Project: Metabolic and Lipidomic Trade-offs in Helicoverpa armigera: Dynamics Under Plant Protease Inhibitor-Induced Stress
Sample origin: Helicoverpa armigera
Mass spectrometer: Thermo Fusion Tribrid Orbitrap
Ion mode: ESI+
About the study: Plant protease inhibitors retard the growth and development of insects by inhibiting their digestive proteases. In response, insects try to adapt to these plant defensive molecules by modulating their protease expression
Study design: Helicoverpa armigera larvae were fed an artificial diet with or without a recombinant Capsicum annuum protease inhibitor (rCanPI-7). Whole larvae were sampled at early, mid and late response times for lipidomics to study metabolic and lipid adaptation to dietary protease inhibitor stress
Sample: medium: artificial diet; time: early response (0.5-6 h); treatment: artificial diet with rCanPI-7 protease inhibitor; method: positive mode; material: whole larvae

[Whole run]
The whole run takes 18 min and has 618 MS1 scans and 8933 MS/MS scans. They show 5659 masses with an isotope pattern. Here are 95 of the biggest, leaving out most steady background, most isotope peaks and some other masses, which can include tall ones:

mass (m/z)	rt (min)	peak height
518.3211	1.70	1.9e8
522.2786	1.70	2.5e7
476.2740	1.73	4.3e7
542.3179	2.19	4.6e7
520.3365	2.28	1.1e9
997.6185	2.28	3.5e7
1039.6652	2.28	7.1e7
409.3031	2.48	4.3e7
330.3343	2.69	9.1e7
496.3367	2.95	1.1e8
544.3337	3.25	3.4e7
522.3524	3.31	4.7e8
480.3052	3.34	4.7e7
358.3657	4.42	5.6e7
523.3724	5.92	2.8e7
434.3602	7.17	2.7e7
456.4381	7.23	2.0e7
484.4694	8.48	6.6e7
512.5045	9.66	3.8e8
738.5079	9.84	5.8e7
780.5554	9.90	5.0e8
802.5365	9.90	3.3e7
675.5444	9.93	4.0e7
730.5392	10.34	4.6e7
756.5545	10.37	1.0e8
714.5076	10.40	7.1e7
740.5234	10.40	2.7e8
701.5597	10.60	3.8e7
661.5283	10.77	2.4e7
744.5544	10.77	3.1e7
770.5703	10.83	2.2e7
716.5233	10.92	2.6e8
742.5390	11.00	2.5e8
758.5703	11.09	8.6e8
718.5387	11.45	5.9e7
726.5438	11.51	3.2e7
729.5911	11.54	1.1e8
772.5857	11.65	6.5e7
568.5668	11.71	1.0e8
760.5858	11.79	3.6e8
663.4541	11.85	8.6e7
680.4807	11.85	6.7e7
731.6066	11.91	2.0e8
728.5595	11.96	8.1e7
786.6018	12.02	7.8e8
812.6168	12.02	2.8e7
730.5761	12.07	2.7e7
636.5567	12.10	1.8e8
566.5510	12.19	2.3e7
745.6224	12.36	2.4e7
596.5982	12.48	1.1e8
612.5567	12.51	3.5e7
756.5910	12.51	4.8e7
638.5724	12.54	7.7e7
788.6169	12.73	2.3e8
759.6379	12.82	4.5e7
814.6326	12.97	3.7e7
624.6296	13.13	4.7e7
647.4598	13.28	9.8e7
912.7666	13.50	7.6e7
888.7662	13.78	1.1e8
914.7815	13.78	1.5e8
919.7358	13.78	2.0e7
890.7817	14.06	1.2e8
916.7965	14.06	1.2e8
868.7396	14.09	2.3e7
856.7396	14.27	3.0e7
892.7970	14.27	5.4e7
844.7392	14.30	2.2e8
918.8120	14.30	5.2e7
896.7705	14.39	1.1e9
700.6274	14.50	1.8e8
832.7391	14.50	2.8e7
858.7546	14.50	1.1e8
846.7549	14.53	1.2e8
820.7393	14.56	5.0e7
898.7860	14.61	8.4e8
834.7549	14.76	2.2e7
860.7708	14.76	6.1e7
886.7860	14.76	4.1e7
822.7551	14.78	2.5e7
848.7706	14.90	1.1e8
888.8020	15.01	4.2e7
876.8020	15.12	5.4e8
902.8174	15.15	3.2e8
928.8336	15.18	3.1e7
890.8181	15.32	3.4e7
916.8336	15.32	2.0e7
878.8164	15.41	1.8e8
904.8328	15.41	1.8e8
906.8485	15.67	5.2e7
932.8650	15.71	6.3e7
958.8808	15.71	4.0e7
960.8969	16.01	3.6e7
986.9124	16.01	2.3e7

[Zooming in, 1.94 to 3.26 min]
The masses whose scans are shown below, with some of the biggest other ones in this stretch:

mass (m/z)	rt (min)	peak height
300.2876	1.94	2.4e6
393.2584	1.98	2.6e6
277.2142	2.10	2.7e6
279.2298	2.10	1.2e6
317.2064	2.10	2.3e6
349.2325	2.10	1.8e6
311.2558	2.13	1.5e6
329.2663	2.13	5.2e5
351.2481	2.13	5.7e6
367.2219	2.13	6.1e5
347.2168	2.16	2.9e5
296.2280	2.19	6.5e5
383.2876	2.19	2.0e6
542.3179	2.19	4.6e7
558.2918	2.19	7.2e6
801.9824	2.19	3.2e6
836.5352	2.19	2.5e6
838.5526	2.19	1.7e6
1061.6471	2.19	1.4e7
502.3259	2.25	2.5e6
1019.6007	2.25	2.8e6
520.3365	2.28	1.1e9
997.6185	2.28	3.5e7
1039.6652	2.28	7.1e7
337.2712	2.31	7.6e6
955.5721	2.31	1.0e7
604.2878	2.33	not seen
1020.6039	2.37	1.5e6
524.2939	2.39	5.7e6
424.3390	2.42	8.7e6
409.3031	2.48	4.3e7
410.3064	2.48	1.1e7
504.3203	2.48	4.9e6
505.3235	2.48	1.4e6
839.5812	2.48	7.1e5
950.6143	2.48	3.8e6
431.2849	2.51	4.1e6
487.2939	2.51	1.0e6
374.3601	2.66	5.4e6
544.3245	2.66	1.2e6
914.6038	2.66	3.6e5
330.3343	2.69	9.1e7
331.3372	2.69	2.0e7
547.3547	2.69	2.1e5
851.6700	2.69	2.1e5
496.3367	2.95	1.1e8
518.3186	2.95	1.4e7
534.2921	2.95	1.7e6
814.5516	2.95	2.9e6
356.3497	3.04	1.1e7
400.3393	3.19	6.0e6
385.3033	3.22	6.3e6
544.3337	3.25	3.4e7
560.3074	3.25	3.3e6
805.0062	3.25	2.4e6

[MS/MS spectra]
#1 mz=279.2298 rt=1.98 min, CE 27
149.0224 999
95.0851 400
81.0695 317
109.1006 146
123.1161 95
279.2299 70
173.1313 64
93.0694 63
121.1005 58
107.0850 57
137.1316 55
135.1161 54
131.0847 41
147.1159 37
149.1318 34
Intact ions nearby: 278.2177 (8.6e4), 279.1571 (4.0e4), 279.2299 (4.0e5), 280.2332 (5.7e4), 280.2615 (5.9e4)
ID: The ion is C18H31O2+. Some main peaks are unassigned, so the spectrum may be mixed.

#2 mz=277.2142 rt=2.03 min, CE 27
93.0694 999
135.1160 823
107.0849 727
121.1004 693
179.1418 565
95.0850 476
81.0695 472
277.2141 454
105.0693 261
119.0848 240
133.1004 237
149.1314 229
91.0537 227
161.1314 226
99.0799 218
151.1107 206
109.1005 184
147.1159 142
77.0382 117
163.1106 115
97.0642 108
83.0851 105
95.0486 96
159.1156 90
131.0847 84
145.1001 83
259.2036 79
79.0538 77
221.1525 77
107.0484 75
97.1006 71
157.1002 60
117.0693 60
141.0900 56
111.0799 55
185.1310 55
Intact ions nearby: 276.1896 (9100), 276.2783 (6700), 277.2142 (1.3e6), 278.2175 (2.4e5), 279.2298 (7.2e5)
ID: The ion is C18H29O2+. Confidence 1.00.
Assigned peaks:
- 277.2141 = C18H29O2+ precursor
- 259.2036 = C18H27O+ (H2O lost)
- 221.1525 = C14H21O2+ (C4H8 lost)
- 179.1418 = C12H19O+ (C6H10O lost)
- 163.1106 = C11H15O+
- 161.1314 = C12H17+
- 159.1156 = C12H15+
- 151.1107 = C10H15O+
- 149.1314 = C11H17+
- 147.1159 = C11H15+
- 145.1001 = C11H13+
- 141.0900 = C8H13O2+
- 135.1160 = C10H15+
- 133.1004 = C10H13+
- 131.0847 = C10H11+
- 121.1004 = C9H13+
- 119.0848 = C9H11+
- 117.0693 = C9H9+
- 111.0799 = C7H11O+
- 109.1005 = C8H13+
- 107.0849 = C8H11+
- 107.0484 = C7H7O+
- 105.0693 = C8H9+
- 99.0799 = C6H11O+
- 97.1006 = C7H13+
- 97.0642 = C6H9O+
- 95.0850 = C7H11+
- 95.0486 = C6H7O+
- 93.0694 = C7H9+
- 91.0537 = C7H7+
- 83.0851 = C6H11+
- 81.0695 = C6H9+
- 79.0538 = C6H7+
- 77.0382 = C6H5+

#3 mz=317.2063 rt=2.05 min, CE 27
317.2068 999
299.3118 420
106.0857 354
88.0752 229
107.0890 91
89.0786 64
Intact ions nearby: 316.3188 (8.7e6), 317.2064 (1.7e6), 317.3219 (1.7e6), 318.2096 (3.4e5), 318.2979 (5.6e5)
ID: The ion is C18H30NaO3+. This ion alone may not settle the call. The spectrum may be mixed.

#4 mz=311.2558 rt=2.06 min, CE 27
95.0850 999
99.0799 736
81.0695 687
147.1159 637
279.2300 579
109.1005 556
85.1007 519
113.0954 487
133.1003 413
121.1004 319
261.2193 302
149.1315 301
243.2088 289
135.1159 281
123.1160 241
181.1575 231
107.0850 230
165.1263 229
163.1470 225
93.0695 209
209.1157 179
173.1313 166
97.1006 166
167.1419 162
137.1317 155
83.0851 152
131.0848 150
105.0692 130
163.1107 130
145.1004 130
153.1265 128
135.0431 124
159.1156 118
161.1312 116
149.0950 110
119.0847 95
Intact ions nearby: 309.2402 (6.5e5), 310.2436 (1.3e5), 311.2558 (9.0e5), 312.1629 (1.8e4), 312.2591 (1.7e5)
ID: The ion is C19H35O3+. May be an in-source fragment. Confidence 1.00.
Assigned peaks:
- 279.2300 = C18H31O2+ (CH4O lost)
- 261.2193 = C18H29O+
- 243.2088 = C18H27+
- 181.1575 = C12H21O+
- 167.1419 = C11H19O+
- 165.1263 = C11H17O+
- 163.1470 = C12H19+
- 163.1107 = C11H15O+
- 161.1312 = C12H17+
- 159.1156 = C12H15+
- 153.1265 = C10H17O+
- 149.1315 = C11H17+
- 149.0950 = C10H13O+
- 147.1159 = C11H15+
- 145.1004 = C11H13+
- 137.1317 = C10H17+
- 135.1159 = C10H15+
- 133.1003 = C10H13+
- 131.0848 = C10H11+
- 123.1160 = C9H15+
- 121.1004 = C9H13+
- 119.0847 = C9H11+
- 113.0954 = C7H13O+
- 109.1005 = C8H13+
- 107.0850 = C8H11+
- 105.0692 = C8H9+
- 99.0799 = C6H11O+
- 97.1006 = C7H13+
- 95.0850 = C7H11+
- 93.0695 = C7H9+
- 85.1007 = C6H13+
- 83.0851 = C6H11+
- 81.0695 = C6H9+

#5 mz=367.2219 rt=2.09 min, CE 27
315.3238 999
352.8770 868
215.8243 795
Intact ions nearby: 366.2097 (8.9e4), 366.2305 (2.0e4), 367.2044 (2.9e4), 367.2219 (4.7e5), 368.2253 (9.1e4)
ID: Ion formula probably C19H36KO4+. This ion alone may not settle the call.

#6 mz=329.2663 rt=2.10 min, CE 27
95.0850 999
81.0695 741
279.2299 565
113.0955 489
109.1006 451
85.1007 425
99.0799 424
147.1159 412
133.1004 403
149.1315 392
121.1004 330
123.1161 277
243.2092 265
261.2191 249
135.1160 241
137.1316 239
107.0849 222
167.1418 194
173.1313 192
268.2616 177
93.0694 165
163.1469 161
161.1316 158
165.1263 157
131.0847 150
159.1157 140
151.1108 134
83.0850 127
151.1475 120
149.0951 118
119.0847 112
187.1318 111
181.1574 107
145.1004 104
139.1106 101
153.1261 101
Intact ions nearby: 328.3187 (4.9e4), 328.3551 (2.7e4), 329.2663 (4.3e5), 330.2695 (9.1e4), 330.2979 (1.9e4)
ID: Elutes with scan 5, and the two masses fit one molecule, C19H36O4, as [M+K]+ there and [M+H]+ here. Tentatively the lipid FA 18:1;O2 methyl ester (C19H36O4, [M+H]+). Confidence 0.69.
Assigned peaks:
- 279.2299 = C18H31O2+
- 261.2191 = C18H29O+
- 243.2092 = C18H27+
- 187.1318 = C10H19O3+
- 181.1574 = C12H21O+
- 173.1313 = C13H17+
- 167.1418 = C11H19O+
- 165.1263 = C11H17O+
- 163.1469 = C12H19+
- 161.1316 = C12H17+
- 159.1157 = C12H15+
- 153.1261 = C10H17O+
- 151.1475 = C11H19+
- 151.1108 = C10H15O+
- 149.1315 = C11H17+
- 149.0951 = C10H13O+
- 147.1159 = C11H15+
- 145.1004 = C11H13+
- 139.1106 = C9H15O+
- 137.1316 = C10H17+
- 135.1160 = C10H15+
- 133.1004 = C10H13+
- 131.0847 = C10H11+
- 123.1161 = C9H15+
- 121.1004 = C9H13+
- 119.0847 = C9H11+
- 113.0955 = C7H13O+
- 109.1006 = C8H13+
- 107.0849 = C8H11+
- 99.0799 = C6H11O+
- 95.0850 = C7H11+
- 93.0694 = C7H9+
- 85.1007 = C6H13+
- 83.0850 = C6H11+
- 81.0695 = C6H9+

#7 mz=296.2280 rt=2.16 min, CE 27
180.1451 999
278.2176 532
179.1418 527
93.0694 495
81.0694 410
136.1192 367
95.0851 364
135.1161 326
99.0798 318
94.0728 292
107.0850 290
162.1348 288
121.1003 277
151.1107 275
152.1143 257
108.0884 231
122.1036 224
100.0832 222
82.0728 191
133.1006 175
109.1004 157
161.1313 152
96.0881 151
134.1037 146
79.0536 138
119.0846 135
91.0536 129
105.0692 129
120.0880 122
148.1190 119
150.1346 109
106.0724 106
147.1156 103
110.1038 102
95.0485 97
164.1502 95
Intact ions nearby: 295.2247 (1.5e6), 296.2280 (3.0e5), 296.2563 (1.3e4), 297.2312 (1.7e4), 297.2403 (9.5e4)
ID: The ion is C18H31O3+. What was isolated is the M+1 isotope of that ion.

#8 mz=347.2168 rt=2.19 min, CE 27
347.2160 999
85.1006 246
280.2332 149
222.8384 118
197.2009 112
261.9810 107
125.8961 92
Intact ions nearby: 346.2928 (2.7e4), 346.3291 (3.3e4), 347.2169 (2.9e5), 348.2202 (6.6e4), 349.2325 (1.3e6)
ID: The ion is C19H32NaO4+. This ion alone may not settle the call.

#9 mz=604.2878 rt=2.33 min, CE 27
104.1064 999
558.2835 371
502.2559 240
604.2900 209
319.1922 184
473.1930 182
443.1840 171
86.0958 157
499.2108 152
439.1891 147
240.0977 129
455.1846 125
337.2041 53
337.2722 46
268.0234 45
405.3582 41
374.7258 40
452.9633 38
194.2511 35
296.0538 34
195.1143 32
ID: Small ions: 104.1064 C5H14NO+, 86.0958 C5H12N+. Tentative formulas, best first: C35H42NO8+ 0.09.

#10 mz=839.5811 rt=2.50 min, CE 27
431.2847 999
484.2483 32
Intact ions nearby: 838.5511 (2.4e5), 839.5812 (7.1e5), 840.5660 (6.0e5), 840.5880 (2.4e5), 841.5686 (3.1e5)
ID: Ion formula probably C46H80N4NaO8+. This ion alone may not settle the call. Confidence 0.69.

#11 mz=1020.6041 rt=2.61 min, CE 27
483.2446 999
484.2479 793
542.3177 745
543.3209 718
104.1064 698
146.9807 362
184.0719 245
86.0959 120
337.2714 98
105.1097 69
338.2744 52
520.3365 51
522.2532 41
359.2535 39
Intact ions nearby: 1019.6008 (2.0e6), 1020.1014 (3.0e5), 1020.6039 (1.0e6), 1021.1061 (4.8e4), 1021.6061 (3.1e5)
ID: Small ions: 104.1064 C5H14NO+, 86.0959 C5H12N+.

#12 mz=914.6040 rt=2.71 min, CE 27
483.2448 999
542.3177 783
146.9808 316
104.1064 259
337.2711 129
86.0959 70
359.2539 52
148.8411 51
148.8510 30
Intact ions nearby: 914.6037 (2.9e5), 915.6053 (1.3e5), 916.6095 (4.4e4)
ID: Small ions: 104.1064 C5H14NO+, 86.0959 C5H12N+.

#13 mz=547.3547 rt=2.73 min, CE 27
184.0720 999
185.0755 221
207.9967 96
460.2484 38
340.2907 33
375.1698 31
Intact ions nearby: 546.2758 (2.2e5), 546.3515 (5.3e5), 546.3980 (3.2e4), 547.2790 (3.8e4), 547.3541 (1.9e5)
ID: Ion formula probably C28H53NO7P+. What was isolated is the M+1 isotope of that ion. Confidence 0.75.

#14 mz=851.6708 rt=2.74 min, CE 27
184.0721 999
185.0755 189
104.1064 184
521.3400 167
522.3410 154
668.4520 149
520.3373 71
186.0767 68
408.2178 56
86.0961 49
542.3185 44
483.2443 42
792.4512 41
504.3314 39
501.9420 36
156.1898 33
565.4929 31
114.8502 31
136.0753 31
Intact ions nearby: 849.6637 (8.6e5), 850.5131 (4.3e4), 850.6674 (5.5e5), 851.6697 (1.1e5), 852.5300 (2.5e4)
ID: Probably PC O-42:5, C50H92NO7P, as [M+H]+. What was isolated is the M+1 isotope of that ion. Confidence 0.71.

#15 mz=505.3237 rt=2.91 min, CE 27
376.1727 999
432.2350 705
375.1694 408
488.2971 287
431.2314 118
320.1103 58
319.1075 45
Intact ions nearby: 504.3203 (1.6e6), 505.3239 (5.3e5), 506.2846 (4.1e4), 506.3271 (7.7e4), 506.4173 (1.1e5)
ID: Ion formula probably C29H47NO4P+. What was isolated is the M+1 isotope of that ion.

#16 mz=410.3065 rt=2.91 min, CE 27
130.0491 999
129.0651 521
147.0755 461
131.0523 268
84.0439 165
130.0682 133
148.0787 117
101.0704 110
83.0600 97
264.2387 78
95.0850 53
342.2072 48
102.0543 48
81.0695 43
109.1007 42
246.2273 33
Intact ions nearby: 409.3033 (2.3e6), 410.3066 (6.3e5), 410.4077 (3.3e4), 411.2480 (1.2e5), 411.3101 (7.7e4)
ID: Ion formula probably C23H41N2O4+. What was isolated is the M+1 isotope of that ion. Confidence 0.68.

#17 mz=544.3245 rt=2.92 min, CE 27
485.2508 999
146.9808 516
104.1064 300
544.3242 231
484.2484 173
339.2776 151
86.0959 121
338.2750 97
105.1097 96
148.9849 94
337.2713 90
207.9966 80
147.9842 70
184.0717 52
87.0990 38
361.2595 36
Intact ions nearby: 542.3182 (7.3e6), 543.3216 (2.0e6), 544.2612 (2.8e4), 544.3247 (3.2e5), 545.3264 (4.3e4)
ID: Losses from the precursor: C3H9N to 485.2508. Small ions: 104.1064 C5H14NO+, 86.0959 C5H12N+.

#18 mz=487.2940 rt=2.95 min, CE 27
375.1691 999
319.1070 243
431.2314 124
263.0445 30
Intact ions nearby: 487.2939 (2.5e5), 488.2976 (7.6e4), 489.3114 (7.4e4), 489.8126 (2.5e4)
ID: [M+H]+ of C29H43O4P; best candidate, uncertain: CC(C)(C)c1cc2c(c(C(C)(C)C)c1)OP(=O)(O)Oc1c(cc(C(C)(C)C)cc1C(C)(C)C)C2. Confidence 0.54.
Candidates for C29H43O4P [M+H]+, with the chance of each:
- CC(C)(C)c1cc2c(c(C(C)(C)C)c1)OP(=O)(O)Oc1c(cc(C(C)(C)C)cc1C(C)(C)C)C2, p=0.54
- CC(C)(C)c1ccc2c(C(C)(C)C)c1Cc1c(C(C)(C)C)ccc(c1C(C)(C)C)OP(=O)(O)O2, p=0.04
- COP1(=O)Oc2c(cc(C(C)(C)C)cc2C(C)(C)C)-c2cc(C(C)(C)C)cc(C(C)(C)C)c2O1, p=0.04
- CC(C)(C)c1cc2c(c(C(C)(C)C)c1)Cc1c(cc(C(C)(C)C)cc1C(C)(C)C)OP(=O)(O)O2, p=0.04
- something else, p=0.34
Assigned peaks:
- 431.2314 = C25H36O4P+ (C4H8 lost)
- 375.1691 = C21H28O4P+
- 319.1070 = C17H20O4P+

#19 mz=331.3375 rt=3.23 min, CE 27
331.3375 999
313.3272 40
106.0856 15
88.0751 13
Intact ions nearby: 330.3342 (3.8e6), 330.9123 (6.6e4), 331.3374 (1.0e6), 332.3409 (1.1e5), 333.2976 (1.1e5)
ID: Ion formula probably C20H44NO2+. What was isolated is the M+1 isotope of that ion.

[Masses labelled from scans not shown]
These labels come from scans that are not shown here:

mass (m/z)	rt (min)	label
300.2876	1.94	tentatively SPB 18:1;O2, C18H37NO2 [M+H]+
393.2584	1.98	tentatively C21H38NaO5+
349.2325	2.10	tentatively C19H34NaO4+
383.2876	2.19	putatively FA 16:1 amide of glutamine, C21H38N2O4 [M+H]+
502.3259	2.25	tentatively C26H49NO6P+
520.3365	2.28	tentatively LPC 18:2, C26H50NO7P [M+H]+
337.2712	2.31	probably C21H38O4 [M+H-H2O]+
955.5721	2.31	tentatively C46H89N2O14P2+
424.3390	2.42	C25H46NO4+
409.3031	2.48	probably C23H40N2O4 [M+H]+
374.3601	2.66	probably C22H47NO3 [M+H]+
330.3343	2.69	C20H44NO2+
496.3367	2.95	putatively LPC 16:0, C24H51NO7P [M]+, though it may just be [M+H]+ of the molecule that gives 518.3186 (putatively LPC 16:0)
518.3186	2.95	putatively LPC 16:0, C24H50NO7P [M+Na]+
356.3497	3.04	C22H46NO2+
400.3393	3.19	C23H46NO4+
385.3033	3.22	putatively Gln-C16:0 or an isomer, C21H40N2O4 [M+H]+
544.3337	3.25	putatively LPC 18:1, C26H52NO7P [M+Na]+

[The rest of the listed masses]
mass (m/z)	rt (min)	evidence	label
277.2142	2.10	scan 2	C18H29O2+
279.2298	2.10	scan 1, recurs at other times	probably C18H31O2+ (the spectrum may be mixed) (perhaps background, or a peak's tail)
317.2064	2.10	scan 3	probably C18H30NaO3+ (the spectrum may be mixed)
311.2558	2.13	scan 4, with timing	probably [M+H-H2O]+ of the molecule that gives 329.2663 (tentatively FA 18:1;O2 methyl ester)
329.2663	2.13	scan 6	tentatively FA 18:1;O2 methyl ester, C19H36O4 [M+H]+
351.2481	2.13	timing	probably [M+Na]+ of the molecule that gives 329.2663 (tentatively FA 18:1;O2 methyl ester)
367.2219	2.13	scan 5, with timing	probably [M+K]+ of the molecule that gives 329.2663 (tentatively FA 18:1;O2 methyl ester)
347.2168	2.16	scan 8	probably C19H32NaO4+
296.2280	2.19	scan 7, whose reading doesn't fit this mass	unassigned
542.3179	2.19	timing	probably [M+Na]+ of the molecule that gives 520.3365 (tentatively LPC 18:2)
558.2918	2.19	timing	probably [M+K]+ of the molecule that gives 520.3365 (tentatively LPC 18:2)
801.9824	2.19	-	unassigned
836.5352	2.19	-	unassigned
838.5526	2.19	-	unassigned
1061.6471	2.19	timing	probably [2M+Na]+ of the molecule that gives 520.3365 (tentatively LPC 18:2)
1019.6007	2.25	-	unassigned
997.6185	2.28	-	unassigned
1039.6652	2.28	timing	probably [2M+H]+ of the molecule that gives 520.3365 (tentatively LPC 18:2)
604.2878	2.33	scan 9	unassigned
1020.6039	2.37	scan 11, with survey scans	probably an isotope peak of 1019.6007
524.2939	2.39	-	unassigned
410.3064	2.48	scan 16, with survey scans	probably an isotope peak of 409.3031
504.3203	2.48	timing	probably [M+NH4]+ of the molecule that gives 487.2939 (C29H43O4P), usually a lab contaminant
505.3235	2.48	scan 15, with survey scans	probably an isotope peak of 504.3203
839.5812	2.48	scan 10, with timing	probably [2M+Na]+ of the molecule that gives 409.3031 (C23H40N2O4)
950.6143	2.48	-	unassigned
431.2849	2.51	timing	probably [M+Na]+ of the molecule that gives 409.3031 (C23H40N2O4)
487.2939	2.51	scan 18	tentatively CC(C)(C)c1cc2c(c(C(C)(C)C)c1)OP(=O)(O)Oc1c(cc(C(C)(C)C)cc1C(C)(C)C)C2, C29H43O4P [M+H]+, usually a lab contaminant
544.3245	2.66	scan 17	unassigned
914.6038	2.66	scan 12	unassigned
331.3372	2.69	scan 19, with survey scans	probably an isotope peak of 330.3343
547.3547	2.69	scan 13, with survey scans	probably an isotope peak of 546.3516
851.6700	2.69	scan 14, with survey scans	probably an isotope peak of 849.6636
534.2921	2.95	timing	probably [M+K]+ of the molecule that gives 518.3186 (putatively LPC 16:0)
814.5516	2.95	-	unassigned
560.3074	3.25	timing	probably [M+K]+ of the molecule that gives 544.3337 (putatively LPC 18:1)
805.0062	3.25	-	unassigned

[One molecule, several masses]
- At 2.13 min, 4 masses probably come from one molecule, tentatively FA 18:1;O2 methyl ester (C19H36O4): 329.2663 [M+H]+, 351.2481 [M+Na]+, 367.2219 [M+K]+ and 311.2558 [M+H-H2O]+.
- At 2.28 min, 5 masses probably come from one molecule, tentatively LPC 18:2 (C26H50NO7P): 520.3365 [M+H]+, 542.3179 [M+Na]+, 558.2918 [M+K]+, 1039.6652 [2M+H]+ and 1061.6471 [2M+Na]+.
- At 2.48 min, 3 masses probably come from one molecule, C23H40N2O4: 409.3031 [M+H]+, 431.2849 [M+Na]+ and 839.5812 [2M+Na]+.
- At 2.51 min, 2 masses probably come from one molecule, tentatively CC(C)(C)c1cc2c(c(C(C)(C)C)c1)OP(=O)(O)Oc1c(cc(C(C)(C)C)cc1C(C)(C)C)C2 (C29H43O4P), usually a lab contaminant: 487.2939 [M+H]+ and 504.3203 [M+NH4]+.
- At 2.95 min, 2 masses probably come from one molecule, putatively LPC 16:0 (C24H50NO7P): 518.3186 [M+Na]+ and 534.2921 [M+K]+.
- At 3.25 min, 2 masses probably come from one molecule, putatively LPC 18:1 (C26H52NO7P): 544.3337 [M+Na]+ and 560.3074 [M+K]+.